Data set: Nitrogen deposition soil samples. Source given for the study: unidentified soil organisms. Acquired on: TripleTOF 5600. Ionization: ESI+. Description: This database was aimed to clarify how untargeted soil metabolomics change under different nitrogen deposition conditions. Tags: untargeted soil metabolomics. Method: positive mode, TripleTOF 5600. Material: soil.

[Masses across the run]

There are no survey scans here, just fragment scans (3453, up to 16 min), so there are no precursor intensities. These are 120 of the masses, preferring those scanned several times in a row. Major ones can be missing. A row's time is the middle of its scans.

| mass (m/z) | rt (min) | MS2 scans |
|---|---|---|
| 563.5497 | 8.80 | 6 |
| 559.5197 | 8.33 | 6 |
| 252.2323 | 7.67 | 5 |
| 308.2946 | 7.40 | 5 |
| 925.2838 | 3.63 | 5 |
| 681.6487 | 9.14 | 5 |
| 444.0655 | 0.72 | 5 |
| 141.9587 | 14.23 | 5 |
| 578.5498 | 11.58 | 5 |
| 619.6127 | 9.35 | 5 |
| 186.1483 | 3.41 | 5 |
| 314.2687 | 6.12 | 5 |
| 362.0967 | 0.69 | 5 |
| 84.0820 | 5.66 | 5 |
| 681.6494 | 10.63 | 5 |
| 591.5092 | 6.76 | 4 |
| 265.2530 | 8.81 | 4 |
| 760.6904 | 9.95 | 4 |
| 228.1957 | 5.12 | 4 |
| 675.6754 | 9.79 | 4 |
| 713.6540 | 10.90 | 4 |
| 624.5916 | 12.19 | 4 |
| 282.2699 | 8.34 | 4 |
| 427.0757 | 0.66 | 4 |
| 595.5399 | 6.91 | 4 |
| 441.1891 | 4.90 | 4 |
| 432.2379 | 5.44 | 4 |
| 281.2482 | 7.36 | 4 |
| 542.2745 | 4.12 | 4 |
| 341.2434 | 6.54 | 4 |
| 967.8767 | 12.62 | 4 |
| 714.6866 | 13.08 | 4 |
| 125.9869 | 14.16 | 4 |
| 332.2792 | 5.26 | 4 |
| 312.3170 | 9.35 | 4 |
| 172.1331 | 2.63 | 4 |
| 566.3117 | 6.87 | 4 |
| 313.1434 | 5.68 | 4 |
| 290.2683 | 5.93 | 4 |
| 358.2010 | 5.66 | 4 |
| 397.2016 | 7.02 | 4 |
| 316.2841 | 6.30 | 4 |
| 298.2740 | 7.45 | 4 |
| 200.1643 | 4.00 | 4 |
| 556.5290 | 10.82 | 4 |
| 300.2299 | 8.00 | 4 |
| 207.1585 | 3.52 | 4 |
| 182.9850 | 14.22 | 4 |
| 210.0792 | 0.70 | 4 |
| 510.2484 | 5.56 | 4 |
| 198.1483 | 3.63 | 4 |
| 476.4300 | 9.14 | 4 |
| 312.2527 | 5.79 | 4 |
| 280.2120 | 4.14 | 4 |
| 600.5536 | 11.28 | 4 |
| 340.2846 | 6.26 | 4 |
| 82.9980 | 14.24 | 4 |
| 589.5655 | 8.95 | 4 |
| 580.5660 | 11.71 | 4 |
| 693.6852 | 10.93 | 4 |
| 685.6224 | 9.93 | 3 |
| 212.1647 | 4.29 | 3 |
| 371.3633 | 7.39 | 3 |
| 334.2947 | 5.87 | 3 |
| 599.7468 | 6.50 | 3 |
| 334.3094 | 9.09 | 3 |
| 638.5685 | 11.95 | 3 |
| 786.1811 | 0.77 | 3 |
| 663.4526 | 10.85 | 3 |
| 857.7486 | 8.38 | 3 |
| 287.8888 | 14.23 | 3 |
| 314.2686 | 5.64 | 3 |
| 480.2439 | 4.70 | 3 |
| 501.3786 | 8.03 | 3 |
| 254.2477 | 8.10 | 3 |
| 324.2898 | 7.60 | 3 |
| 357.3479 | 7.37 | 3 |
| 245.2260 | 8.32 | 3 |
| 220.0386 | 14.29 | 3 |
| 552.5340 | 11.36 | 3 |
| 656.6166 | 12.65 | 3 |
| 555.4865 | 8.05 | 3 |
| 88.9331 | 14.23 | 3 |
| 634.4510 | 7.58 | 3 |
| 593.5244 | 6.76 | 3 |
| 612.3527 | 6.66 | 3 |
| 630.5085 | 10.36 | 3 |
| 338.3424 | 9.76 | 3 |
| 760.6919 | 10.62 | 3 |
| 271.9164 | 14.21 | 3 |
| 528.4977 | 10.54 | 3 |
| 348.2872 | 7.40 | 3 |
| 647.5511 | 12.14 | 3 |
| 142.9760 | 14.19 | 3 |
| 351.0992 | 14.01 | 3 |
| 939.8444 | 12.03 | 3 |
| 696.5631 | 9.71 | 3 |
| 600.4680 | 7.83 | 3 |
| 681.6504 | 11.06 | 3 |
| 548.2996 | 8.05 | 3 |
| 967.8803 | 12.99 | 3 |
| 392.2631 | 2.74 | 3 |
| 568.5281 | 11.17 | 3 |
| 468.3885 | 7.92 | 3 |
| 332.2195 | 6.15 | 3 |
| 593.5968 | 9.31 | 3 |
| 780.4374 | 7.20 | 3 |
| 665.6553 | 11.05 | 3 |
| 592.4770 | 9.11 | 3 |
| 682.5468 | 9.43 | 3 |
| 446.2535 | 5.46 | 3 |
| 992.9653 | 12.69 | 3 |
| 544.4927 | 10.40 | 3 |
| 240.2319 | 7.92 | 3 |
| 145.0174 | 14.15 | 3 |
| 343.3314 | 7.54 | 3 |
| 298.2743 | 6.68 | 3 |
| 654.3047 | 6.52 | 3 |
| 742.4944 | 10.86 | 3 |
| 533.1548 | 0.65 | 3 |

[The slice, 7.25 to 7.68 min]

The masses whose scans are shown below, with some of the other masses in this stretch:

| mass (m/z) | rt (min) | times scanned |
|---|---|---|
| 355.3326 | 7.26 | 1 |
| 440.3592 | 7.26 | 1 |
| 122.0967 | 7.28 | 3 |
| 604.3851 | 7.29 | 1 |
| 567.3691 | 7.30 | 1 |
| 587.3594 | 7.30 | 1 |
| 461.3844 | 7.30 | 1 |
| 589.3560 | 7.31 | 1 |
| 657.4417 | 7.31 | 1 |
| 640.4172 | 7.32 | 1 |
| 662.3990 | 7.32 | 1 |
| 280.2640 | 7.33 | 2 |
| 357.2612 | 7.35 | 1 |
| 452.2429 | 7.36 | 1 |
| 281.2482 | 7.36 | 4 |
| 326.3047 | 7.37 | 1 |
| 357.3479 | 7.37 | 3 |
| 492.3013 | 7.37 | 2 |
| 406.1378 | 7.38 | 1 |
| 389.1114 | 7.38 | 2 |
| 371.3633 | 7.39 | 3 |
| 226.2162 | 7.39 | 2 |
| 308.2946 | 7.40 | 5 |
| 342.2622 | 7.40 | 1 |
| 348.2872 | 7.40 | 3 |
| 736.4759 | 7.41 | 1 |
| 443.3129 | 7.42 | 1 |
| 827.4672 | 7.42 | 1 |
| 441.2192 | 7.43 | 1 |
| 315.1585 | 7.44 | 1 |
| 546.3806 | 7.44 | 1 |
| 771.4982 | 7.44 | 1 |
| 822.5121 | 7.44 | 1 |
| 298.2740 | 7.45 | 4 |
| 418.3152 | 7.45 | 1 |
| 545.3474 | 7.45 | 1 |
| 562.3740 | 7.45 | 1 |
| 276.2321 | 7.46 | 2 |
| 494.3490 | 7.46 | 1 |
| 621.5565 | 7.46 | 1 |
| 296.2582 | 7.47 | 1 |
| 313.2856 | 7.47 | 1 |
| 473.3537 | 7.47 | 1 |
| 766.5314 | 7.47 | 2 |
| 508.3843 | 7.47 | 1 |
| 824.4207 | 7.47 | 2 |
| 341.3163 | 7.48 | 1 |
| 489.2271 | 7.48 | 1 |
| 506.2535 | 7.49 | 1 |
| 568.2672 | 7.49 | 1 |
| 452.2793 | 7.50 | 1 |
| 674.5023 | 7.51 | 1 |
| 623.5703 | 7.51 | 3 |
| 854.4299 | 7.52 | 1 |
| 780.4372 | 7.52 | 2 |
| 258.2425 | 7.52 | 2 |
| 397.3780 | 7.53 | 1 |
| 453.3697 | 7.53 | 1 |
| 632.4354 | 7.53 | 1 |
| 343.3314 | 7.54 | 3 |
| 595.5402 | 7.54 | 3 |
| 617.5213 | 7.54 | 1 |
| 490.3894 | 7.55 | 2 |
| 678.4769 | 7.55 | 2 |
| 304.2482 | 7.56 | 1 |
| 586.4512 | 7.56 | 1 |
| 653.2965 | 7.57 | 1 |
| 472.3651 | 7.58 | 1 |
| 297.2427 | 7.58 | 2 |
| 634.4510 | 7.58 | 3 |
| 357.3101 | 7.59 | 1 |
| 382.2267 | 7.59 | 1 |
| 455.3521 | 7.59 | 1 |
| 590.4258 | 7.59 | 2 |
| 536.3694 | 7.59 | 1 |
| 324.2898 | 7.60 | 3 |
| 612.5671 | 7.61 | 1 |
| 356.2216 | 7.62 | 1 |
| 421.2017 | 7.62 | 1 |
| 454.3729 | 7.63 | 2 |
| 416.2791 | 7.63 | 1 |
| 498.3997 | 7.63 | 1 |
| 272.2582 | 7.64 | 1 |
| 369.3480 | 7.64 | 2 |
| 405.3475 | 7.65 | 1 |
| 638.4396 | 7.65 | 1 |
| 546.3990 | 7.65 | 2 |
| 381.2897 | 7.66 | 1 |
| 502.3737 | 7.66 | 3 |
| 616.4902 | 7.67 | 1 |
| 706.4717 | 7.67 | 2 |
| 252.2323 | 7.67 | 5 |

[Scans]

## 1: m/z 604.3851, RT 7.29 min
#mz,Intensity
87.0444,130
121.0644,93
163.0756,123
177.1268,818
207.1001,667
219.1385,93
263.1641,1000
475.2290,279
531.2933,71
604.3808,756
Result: Cc1cc(CCC(=O)OCCOCCOCCOC(=O)CCc2cc(C)c(O)c(C(C)(C)C)c2)cc(C(C)(C)C)c1O or a close isomer (C34H50O8, [M+NH4]+). Likely class: Benzene and substituted derivatives.
Peaks: 87.0444: C4H7O2+; 121.0644: C8H9O+; 163.0756: C10H11O2+; 177.1268: C12H17O+; 207.1001: C12H15O3+; 219.1385: C14H19O2+; 263.1641: C16H23O3+; 531.2933: C30H43O8+ (loss of C4H11N); 604.3808: C34H54NO8+ (precursor)
Structure candidates for C34H50O8 [M+NH4]+, most likely first: 41% Cc1cc(CCC(=O)OCCOCCOCCOC(=O)CCc2cc(C)c(O)c(C(C)(C)C)c2)cc(C(C)(C)C)c1O; 59% something else

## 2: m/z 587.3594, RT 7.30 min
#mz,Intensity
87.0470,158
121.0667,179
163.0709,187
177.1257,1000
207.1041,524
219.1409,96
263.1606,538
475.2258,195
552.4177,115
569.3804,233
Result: Ion formula C34H51O8+; adduct and structure open. A better scan would help confirm this. Much of the strong signal is not assigned to this ion.

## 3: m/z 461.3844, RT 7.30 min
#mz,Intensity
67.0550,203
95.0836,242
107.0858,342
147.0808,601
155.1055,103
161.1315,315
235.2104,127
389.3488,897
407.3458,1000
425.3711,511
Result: Small ions: 107.0858 C8H11+, 67.0550 C5H7+. Formula: undetermined. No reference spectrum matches.

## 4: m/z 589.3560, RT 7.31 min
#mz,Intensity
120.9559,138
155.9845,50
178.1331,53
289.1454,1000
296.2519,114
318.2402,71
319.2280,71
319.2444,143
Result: Best ion formula, uncertain: C34H51O8+. What was isolated is the M+2 isotope of that ion.

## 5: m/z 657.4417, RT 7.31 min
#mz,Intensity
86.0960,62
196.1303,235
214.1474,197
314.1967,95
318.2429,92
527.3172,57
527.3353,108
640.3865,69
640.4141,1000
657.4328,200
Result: Tentatively Enniatin B, CC(C)C1OC(=O)C(C(C)C)N(C)C(=O)C(C(C)C)OC(=O)C(C(C)C)N(C)C(=O)C(C(C)C)OC(=O)C(C(C)C)N(C)C1=O (C33H57N3O9, [M+NH4]+). Likely class: Peptidomimetics.
Peaks: 86.0960: C5H12N+; 196.1303: C6H18N3O4+; 214.1474: C14H18N2+•; 314.1967: C16H28NO5+; 318.2429: C20H32NO2+; 640.4141: C33H58N3O9+ (loss of NH3)
Structure candidates for C33H57N3O9 [M+NH4]+, most likely first: 55% Enniatin B, CC(C)C1OC(=O)C(C(C)C)N(C)C(=O)C(C(C)C)OC(=O)C(C(C)C)N(C)C(=O)C(C(C)C)OC(=O)C(C(C)C)N(C)C1=O; 4% CCCC1OC(=O)C(C(C)C)N(C)C(=O)C(CCC)OC(=O)C(C(C)C)N(C)C(=O)C(CCC)OC(=O)C(C(C)C)N(C)C1=O; 41% something else

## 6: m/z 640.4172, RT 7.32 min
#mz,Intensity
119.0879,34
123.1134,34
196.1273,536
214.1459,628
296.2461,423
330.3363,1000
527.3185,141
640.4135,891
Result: Comes out with scan 5, and together they fit one molecule, C33H57N3O9, as [M+NH4]+ there and [M+H]+ here. Tentatively Enniatin B, CC(C)C1OC(=O)C(C(C)C)N(C)C(=O)C(C(C)C)OC(=O)C(C(C)C)N(C)C(=O)C(C(C)C)OC(=O)C(C(C)C)N(C)C1=O (C33H57N3O9, [M+H]+). Likely class: Peptidomimetics.
Peaks: 214.1459: C14H18N2+•; 330.3363: C20H44NO2+; 527.3185: C28H47O9+; 640.4135: C33H58N3O9+ (precursor)
Structure candidates for C33H57N3O9 [M+H]+, most likely first: 61% Enniatin B, CC(C)C1OC(=O)C(C(C)C)N(C)C(=O)C(C(C)C)OC(=O)C(C(C)C)N(C)C(=O)C(C(C)C)OC(=O)C(C(C)C)N(C)C1=O; 13% Verticilide B1, CCCCCC1OC(=O)C(C)N(C)C(=O)C(CCCCC)OC(=O)C(C)N(C)C(=O)C(CCCCC)OC(=O)C(C)N(C)C1=O; 4% CCC(C)C1OC(=O)C(C(C)C)N(C)C(=O)C(C(C)C)OC(=O)C(C(C)C)N(C)C(=O)C(C(C)C)OC(=O)C(C(C)C)NC1=O; 4% CCC(C)C1OC(=O)C(C(C)C)N(C)C(=O)C(C(C)C)OC(=O)C(C(C)C)NC(=O)C(C(C)C)OC(=O)C(C(C)C)N(C)C1=O; 18% something else

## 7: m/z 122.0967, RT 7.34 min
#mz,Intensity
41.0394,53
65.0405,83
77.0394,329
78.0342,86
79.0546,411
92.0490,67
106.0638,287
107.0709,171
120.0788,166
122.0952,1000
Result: Ion C8H12N+, likely [M+H]+ of C8H11N; structure open. Likely class: Pyridines and derivatives. A better scan would help confirm this.
Peaks: 41.0394: C3H5+ (loss of C5H7N); 77.0394: C6H5+ (loss of C2H7N); 78.0342: C5H4N+ (loss of C3H8); 79.0546: C6H7+ (loss of C2H5N); 92.0490: C6H6N+ (loss of C2H6); 122.0952: C8H12N+ (precursor)
Structure candidates for C8H11N [M+H]+, most likely first: 39% 2,4,6-Trimethylpyridine, Cc1cc(C)nc(C)c1; 5% 2,3,6-trimethylpyridine, Cc1ccc(C)c(C)n1; 56% something else

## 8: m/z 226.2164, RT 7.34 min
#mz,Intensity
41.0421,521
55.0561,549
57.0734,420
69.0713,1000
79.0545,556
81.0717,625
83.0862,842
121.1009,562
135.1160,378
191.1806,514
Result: Small ions: 83.0862 C6H11+. Formula: undetermined. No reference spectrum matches.

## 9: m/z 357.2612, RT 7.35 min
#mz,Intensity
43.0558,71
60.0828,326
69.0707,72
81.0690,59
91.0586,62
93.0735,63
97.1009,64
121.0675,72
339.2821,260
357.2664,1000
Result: Small ions: 97.1009 C7H13+, 69.0707 C5H9+. Formula: undetermined. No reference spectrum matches.

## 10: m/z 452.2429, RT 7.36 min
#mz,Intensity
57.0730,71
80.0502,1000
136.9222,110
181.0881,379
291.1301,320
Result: Best ion formula, uncertain: C27H34NO5+.
Peaks: 80.0502: C5H6N+; 181.0881: C13H11N+•

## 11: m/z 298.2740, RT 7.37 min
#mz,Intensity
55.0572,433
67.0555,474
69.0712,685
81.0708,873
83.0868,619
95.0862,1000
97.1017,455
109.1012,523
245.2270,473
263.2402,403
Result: Ion formula C18H36NO2+; adduct and structure open.
Peaks: 81.0708: C6H9+; 95.0862: C7H11+; 97.1017: C7H13+; 109.1012: C8H13+; 245.2270: C18H29+ (loss of 2 H2O + NH3)

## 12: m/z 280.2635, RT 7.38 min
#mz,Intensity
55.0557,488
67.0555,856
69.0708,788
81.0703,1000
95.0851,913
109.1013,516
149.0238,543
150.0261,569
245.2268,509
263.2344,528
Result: A weak lead: FA 18:2 amide, C18H33NO, [M+H]+.
Peaks: 69.0708: C5H9+; 81.0703: C6H9+; 95.0851: C7H11+; 109.1013: C8H13+; 245.2268: C18H29+ (loss of H2O + NH3)

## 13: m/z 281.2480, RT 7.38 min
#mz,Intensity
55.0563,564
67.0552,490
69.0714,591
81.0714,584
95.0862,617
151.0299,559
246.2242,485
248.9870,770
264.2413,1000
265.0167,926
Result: Ion formula C18H33O2+; adduct and structure open. Much of the strong signal is not assigned to this ion.

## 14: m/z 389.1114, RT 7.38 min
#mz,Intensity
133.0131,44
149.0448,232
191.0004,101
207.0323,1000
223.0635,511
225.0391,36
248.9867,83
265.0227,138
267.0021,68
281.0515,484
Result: Reads as siloxane background ion.

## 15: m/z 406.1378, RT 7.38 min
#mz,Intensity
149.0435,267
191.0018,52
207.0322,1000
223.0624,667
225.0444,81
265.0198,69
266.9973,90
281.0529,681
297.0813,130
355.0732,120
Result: Formula: undetermined. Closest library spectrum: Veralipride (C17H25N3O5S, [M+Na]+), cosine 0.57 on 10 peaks; too weak to name it.

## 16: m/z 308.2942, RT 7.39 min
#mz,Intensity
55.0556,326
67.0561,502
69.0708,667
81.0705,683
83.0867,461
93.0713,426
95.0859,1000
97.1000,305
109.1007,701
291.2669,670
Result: Ion C20H38NO+, likely [M+H]+ of C20H37NO; structure open.
Peaks: 69.0708: C5H9+; 81.0705: C6H9+; 95.0859: C7H11+; 97.1000: C7H13+; 109.1007: C8H13+; 291.2669: C20H35O+ (loss of NH3)

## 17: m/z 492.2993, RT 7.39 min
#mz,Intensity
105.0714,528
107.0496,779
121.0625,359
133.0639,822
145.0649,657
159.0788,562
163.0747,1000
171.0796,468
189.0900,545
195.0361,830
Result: Small ions: 107.0496 C7H7O+. Formula: undetermined. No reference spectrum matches.

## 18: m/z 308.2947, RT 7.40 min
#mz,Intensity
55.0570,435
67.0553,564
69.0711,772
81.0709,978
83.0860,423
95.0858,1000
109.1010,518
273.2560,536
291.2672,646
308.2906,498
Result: Ion formula C20H38NO+; adduct and structure open.
Peaks: 81.0709: C6H9+; 83.0860: C6H11+; 95.0858: C7H11+; 109.1010: C8H13+; 273.2560: C20H33+ (loss of H2O + NH3); 291.2672: C20H35O+ (loss of NH3)

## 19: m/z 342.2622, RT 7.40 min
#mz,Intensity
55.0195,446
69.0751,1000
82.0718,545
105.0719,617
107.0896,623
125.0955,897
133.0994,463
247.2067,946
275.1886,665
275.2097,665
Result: Best ion formula, uncertain: C19H36NO4+. A better scan would help confirm this.

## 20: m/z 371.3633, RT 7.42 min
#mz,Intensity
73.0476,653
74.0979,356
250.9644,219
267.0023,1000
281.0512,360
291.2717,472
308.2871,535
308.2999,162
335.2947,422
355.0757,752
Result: Reads as siloxane background ion.

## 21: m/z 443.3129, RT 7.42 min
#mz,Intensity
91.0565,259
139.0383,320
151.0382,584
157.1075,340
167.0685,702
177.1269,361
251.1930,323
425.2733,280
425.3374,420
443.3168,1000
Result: Best ion formula, uncertain: C28H43O4+. A better scan would help confirm this.

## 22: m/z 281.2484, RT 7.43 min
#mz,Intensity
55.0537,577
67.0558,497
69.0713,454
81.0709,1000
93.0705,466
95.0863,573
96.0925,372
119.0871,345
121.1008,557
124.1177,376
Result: Ion formula C18H33O2+; adduct and structure open. A better scan would help confirm this. Much of the strong signal is not assigned to this ion.

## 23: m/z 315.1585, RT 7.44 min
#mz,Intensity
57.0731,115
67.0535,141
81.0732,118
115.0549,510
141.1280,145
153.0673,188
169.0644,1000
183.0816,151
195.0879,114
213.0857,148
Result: Ion C19H23O4+, likely [M+H]+ of C19H22O4; structure open.
Peaks: 67.0535: C5H7+; 115.0549: C9H7+; 141.1280: C9H17O+; 169.0644: C12H9O+
Structure candidates for C19H22O4 [M+H]+, most likely first: 35% CC#CC#CC=C1C=CC2(CCC(OC(=O)CC(C)C)CO2)O1; 5% COC(=O)C(O)CCCCCCC#CC=CC#Cc1ccco1; 3% 2-[2-[2-(3-methylbutoxy)phenyl]phenoxy]acetic acid, CC(C)CCOc1ccccc1-c1ccccc1OCC(=O)O; 57% something else

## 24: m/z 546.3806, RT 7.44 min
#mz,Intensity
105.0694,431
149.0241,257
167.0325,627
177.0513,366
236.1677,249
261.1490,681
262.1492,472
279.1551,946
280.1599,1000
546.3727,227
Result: Small ions: 105.0694 C8H9+. Formula: undetermined. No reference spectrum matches.

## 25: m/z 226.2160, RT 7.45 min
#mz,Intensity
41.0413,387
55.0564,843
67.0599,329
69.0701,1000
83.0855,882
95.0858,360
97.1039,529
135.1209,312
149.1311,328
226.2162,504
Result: Ion formula C14H28NO+; adduct and structure open. A better scan would help confirm this.

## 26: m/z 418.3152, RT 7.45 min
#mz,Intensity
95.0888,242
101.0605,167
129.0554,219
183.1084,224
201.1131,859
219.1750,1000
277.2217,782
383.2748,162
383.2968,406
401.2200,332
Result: Small ions: 129.0554 C6H9O3+, 101.0605 C5H9O2+. Formula: undetermined. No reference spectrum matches.

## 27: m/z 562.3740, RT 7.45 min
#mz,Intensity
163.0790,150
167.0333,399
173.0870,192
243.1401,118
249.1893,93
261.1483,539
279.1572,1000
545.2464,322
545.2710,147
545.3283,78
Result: Ion formula C32H52NO7+; adduct and structure open. Another ion of the same compound would help confirm this.
Peaks: 167.0333: C8H7O4+; 261.1483: C16H21O3+; 279.1572: C16H23O4+

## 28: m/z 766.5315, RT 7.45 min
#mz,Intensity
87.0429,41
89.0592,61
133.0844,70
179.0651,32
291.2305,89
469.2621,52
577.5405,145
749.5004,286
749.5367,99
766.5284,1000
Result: Ion formula C39H76NO13+; adduct and structure open. Likely class: Phenol ethers. A better scan would help confirm this.
Peaks: 87.0429: C4H7O2+; 89.0592: C4H9O2+; 291.2305: C19H31O2+; 469.2621: C21H41O11+; 749.5004: C39H73O13+ (loss of NH3); 766.5284: C39H76NO13+ (precursor)

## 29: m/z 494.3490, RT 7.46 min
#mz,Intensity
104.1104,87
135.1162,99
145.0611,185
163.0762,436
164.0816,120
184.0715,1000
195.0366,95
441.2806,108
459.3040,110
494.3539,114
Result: Small ions: 135.1162 C10H15+. Formula: undetermined. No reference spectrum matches.

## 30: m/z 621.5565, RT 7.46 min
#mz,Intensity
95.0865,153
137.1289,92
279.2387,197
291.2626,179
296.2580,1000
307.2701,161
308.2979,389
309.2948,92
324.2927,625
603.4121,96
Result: Small ions: 95.0865 C7H11+. Formula: undetermined. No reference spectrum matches.

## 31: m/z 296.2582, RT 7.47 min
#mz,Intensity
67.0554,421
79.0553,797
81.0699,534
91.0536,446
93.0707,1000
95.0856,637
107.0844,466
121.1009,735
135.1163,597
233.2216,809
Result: Ion formula C18H34NO2+; adduct and structure open.
Peaks: 81.0699: C6H9+; 91.0536: C7H7+; 93.0707: C7H9+; 95.0856: C7H11+; 107.0844: C8H11+; 121.1009: C9H13+; 135.1163: C10H15+

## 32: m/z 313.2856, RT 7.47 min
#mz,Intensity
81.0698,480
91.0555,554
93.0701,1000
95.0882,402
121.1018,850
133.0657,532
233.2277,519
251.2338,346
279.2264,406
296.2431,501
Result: Best ion formula, uncertain: C18H37N2O2+. Another ion of the same compound would help confirm this.
Peaks: 81.0698: C6H9+; 93.0701: C7H9+; 121.1018: C9H13+; 133.0657: C9H9O+; 233.2277: C17H29+

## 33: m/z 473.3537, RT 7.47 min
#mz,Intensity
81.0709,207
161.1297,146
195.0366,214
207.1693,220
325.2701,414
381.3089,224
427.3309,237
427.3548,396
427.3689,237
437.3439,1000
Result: Small ions: 81.0709 C6H9+. Formula: undetermined. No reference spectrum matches.

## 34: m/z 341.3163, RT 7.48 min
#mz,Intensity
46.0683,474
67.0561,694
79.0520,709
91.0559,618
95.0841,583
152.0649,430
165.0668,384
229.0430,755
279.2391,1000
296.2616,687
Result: Best ion formula, uncertain: C20H41N2O2+. A better scan would help confirm this. Much of the strong signal is not assigned to this ion.

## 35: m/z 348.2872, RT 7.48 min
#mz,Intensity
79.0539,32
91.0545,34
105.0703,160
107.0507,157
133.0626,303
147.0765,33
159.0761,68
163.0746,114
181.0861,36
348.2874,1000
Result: Best ion formula, uncertain: C20H39NNaO2+. Another ion of the same compound would help confirm this.
Peaks: 79.0539: C6H7+; 91.0545: C7H7+; 105.0703: C8H9+; 133.0626: C7H10NaO+; 348.2874: C20H39NNaO2+ (precursor)

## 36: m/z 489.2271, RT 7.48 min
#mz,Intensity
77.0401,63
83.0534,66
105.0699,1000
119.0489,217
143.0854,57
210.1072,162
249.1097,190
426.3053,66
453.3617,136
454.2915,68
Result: Best ion formula, uncertain: C30H33O6+. Another ion of the same compound would help confirm this.
Peaks: 105.0699: C8H9+; 119.0489: C8H7O+; 143.0854: C11H11+

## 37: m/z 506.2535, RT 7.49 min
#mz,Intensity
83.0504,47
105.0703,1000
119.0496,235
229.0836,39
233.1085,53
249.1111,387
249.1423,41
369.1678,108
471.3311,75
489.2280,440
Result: Best ion formula, uncertain: C30H36NO6+.
Peaks: 105.0703: C8H9+; 119.0496: C8H7O+; 249.1111: C14H17O4+; 369.1678: C22H25O5+; 489.2280: C30H33O6+ (loss of NH3)

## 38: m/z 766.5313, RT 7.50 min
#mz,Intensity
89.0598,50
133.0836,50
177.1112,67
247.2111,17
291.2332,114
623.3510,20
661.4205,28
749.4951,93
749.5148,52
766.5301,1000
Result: Ion C39H76NO13+, likely [M+NH4]+ of C39H72O13; structure open.

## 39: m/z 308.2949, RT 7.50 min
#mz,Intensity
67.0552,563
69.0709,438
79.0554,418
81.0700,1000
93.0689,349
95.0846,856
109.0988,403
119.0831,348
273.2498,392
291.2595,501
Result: Ion formula C20H38NO+; adduct and structure open.
Peaks: 67.0552: C5H7+; 69.0709: C5H9+; 81.0700: C6H9+; 93.0689: C7H9+; 95.0846: C7H11+

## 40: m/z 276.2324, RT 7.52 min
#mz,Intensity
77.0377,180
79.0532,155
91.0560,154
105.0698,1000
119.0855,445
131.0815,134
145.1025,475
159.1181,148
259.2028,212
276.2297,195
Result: Ion formula C18H30NO+; adduct and structure open. A better scan would help confirm this.
Peaks: 77.0377: C6H5+; 79.0532: C6H7+; 105.0698: C8H9+; 119.0855: C9H11+; 276.2297: C18H30NO+ (precursor)

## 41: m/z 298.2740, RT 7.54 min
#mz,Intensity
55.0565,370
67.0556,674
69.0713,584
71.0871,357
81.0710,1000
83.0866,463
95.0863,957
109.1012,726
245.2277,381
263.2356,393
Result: Ion formula C18H36NO2+; adduct and structure open.
Peaks: 95.0863: C7H11+; 109.1012: C8H13+; 245.2277: C18H29+ (loss of 2 H2O + NH3); 263.2356: C18H31O+ (loss of H2O + NH3)

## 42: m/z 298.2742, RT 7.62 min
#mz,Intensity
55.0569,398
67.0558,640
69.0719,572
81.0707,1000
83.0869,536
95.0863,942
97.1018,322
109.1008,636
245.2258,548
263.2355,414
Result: Ion formula C18H36NO2+; adduct and structure open.
Peaks: 81.0707: C6H9+; 95.0863: C7H11+; 97.1018: C7H13+; 109.1008: C8H13+; 245.2258: C18H29+ (loss of 2 H2O + NH3); 263.2355: C18H31O+ (loss of H2O + NH3)

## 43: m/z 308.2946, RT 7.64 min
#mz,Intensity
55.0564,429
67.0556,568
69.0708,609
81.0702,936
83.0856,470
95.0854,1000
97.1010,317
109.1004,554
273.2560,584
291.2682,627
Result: Ion formula C20H38NO+; adduct and structure open.
Peaks: 69.0708: C5H9+; 81.0702: C6H9+; 83.0856: C6H11+; 95.0854: C7H11+; 97.1010: C7H13+; 109.1004: C8H13+; 273.2560: C20H33+ (loss of H2O + NH3); 291.2682: C20H35O+ (loss of NH3)

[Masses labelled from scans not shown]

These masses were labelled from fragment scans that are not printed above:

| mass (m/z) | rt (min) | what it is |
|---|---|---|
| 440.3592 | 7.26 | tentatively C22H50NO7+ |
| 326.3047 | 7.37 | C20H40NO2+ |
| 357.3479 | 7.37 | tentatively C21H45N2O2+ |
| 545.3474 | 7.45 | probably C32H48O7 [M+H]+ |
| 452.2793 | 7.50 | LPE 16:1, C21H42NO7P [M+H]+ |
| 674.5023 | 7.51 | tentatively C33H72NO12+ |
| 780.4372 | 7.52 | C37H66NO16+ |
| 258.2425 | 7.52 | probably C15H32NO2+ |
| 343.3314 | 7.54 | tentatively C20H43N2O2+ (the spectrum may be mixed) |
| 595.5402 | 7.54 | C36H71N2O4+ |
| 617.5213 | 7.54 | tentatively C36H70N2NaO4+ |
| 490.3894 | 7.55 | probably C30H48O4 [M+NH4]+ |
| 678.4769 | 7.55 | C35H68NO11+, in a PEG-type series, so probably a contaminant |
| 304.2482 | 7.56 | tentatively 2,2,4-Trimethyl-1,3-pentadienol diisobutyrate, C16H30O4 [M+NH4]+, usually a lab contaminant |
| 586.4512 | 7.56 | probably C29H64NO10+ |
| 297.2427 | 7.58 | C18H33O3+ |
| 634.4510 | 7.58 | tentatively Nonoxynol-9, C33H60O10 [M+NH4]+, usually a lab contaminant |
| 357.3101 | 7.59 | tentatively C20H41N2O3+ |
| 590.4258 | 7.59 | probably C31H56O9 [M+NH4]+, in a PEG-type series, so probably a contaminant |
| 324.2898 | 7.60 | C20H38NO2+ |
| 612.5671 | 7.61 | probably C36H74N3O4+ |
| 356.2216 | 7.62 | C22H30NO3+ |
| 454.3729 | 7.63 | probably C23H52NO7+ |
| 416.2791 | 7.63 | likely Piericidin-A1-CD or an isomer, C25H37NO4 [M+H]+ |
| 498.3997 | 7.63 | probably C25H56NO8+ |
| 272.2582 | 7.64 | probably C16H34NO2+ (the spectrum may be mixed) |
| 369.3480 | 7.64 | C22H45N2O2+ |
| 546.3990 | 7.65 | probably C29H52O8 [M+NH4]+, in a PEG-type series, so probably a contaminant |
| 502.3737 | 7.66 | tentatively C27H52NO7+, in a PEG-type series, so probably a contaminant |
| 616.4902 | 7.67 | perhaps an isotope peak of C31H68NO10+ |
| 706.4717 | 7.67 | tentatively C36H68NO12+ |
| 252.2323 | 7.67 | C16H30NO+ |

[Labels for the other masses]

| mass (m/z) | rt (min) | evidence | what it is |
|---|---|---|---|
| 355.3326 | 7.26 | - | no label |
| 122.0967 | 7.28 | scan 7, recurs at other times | probably C8H11N [M+H]+ (perhaps background, or a peak's tail) |
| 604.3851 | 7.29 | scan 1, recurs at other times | Cc1cc(CCC(=O)OCCOCCOCCOC(=O)CCc2cc(C)c(O)c(C(C)(C)C)c2)cc(C(C)(C)C)c1O or an isomer, C34H50O8 [M+NH4]+, usually a lab contaminant (perhaps background, or a peak's tail) |
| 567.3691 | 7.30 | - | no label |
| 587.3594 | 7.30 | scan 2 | probably C34H51O8+ (the spectrum may be mixed) |
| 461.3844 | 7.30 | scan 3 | no label |
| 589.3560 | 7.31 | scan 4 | perhaps an isotope peak of C34H51O8+ |
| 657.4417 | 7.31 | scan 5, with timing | probably [M+NH4]+ of the molecule that gives 640.4172 (tentatively Enniatin B) |
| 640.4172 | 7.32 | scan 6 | tentatively Enniatin B, C33H57N3O9 [M+H]+ |
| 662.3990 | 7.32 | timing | probably [M+Na]+ of the molecule that gives 640.4172 (tentatively Enniatin B) |
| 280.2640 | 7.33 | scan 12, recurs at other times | tentatively FA 18:2 amide, C18H33NO [M+H]+ (perhaps background, or a peak's tail) |
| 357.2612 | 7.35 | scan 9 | no label |
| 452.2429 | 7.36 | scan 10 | tentatively C27H34NO5+ |
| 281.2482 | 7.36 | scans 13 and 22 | probably C18H33O2+ (the spectrum may be mixed) |
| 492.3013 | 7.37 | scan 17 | no label |
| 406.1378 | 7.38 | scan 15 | no label |
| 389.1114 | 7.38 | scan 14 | probably a siloxane background ion |
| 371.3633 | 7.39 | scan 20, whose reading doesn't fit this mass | no label |
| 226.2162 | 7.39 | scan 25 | probably C14H28NO+ |
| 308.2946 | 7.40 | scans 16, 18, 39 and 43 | probably C20H37NO [M+H]+ |
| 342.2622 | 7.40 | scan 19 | tentatively C19H36NO4+ |
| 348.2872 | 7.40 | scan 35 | tentatively C20H39NNaO2+ |
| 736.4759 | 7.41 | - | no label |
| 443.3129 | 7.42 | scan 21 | tentatively C28H43O4+ |
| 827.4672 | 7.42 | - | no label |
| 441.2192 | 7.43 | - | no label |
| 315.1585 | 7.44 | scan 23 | probably C19H22O4 [M+H]+ |
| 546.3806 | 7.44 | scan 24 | no label |
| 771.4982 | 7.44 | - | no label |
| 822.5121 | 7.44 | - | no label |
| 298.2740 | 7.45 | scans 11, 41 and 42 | C18H36NO2+ |
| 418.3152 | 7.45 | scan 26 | no label |
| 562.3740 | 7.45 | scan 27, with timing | probably [M+NH4]+ of the molecule that gives 545.3474 (C32H48O7) |
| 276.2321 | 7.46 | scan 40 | probably C18H30NO+ |
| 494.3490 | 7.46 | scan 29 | no label |
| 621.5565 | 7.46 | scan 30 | no label |
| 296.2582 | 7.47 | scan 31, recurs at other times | C18H34NO2+ (perhaps background, or a peak's tail) |
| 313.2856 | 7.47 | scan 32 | tentatively C18H37N2O2+ |
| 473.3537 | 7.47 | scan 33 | no label |
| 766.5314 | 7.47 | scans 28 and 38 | probably C39H72O13 [M+NH4]+ |
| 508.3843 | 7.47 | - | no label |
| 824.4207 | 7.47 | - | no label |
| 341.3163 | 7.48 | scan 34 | tentatively C20H41N2O2+ (the spectrum may be mixed) |
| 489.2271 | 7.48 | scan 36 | tentatively C30H33O6+ |
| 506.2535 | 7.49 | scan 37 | tentatively C30H36NO6+ |
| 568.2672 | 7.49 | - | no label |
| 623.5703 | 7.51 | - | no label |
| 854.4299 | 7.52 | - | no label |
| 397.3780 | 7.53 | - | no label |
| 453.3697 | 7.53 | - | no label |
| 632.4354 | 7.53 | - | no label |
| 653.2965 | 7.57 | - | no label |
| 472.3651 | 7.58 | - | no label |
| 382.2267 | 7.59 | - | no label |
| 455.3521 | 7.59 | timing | probably [M+H-H2O]+ of the molecule that gives 490.3894 (C30H48O4) |
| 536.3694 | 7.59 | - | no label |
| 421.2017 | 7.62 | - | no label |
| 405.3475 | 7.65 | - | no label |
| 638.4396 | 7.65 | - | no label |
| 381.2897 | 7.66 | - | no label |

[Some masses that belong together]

- At 7.32 min, 3 masses probably come from one molecule, tentatively Enniatin B (C33H57N3O9): 640.4172 [M+H]+, 662.3990 [M+Na]+ and 657.4417 [M+NH4]+.
- At 7.45 min, 2 masses probably come from one molecule, C32H48O7: 545.3474 [M+H]+ and 562.3740 [M+NH4]+.
- At 7.55 min, 2 masses probably come from one molecule, C30H48O4: 490.3894 [M+NH4]+ and 455.3521 [M+H-H2O]+.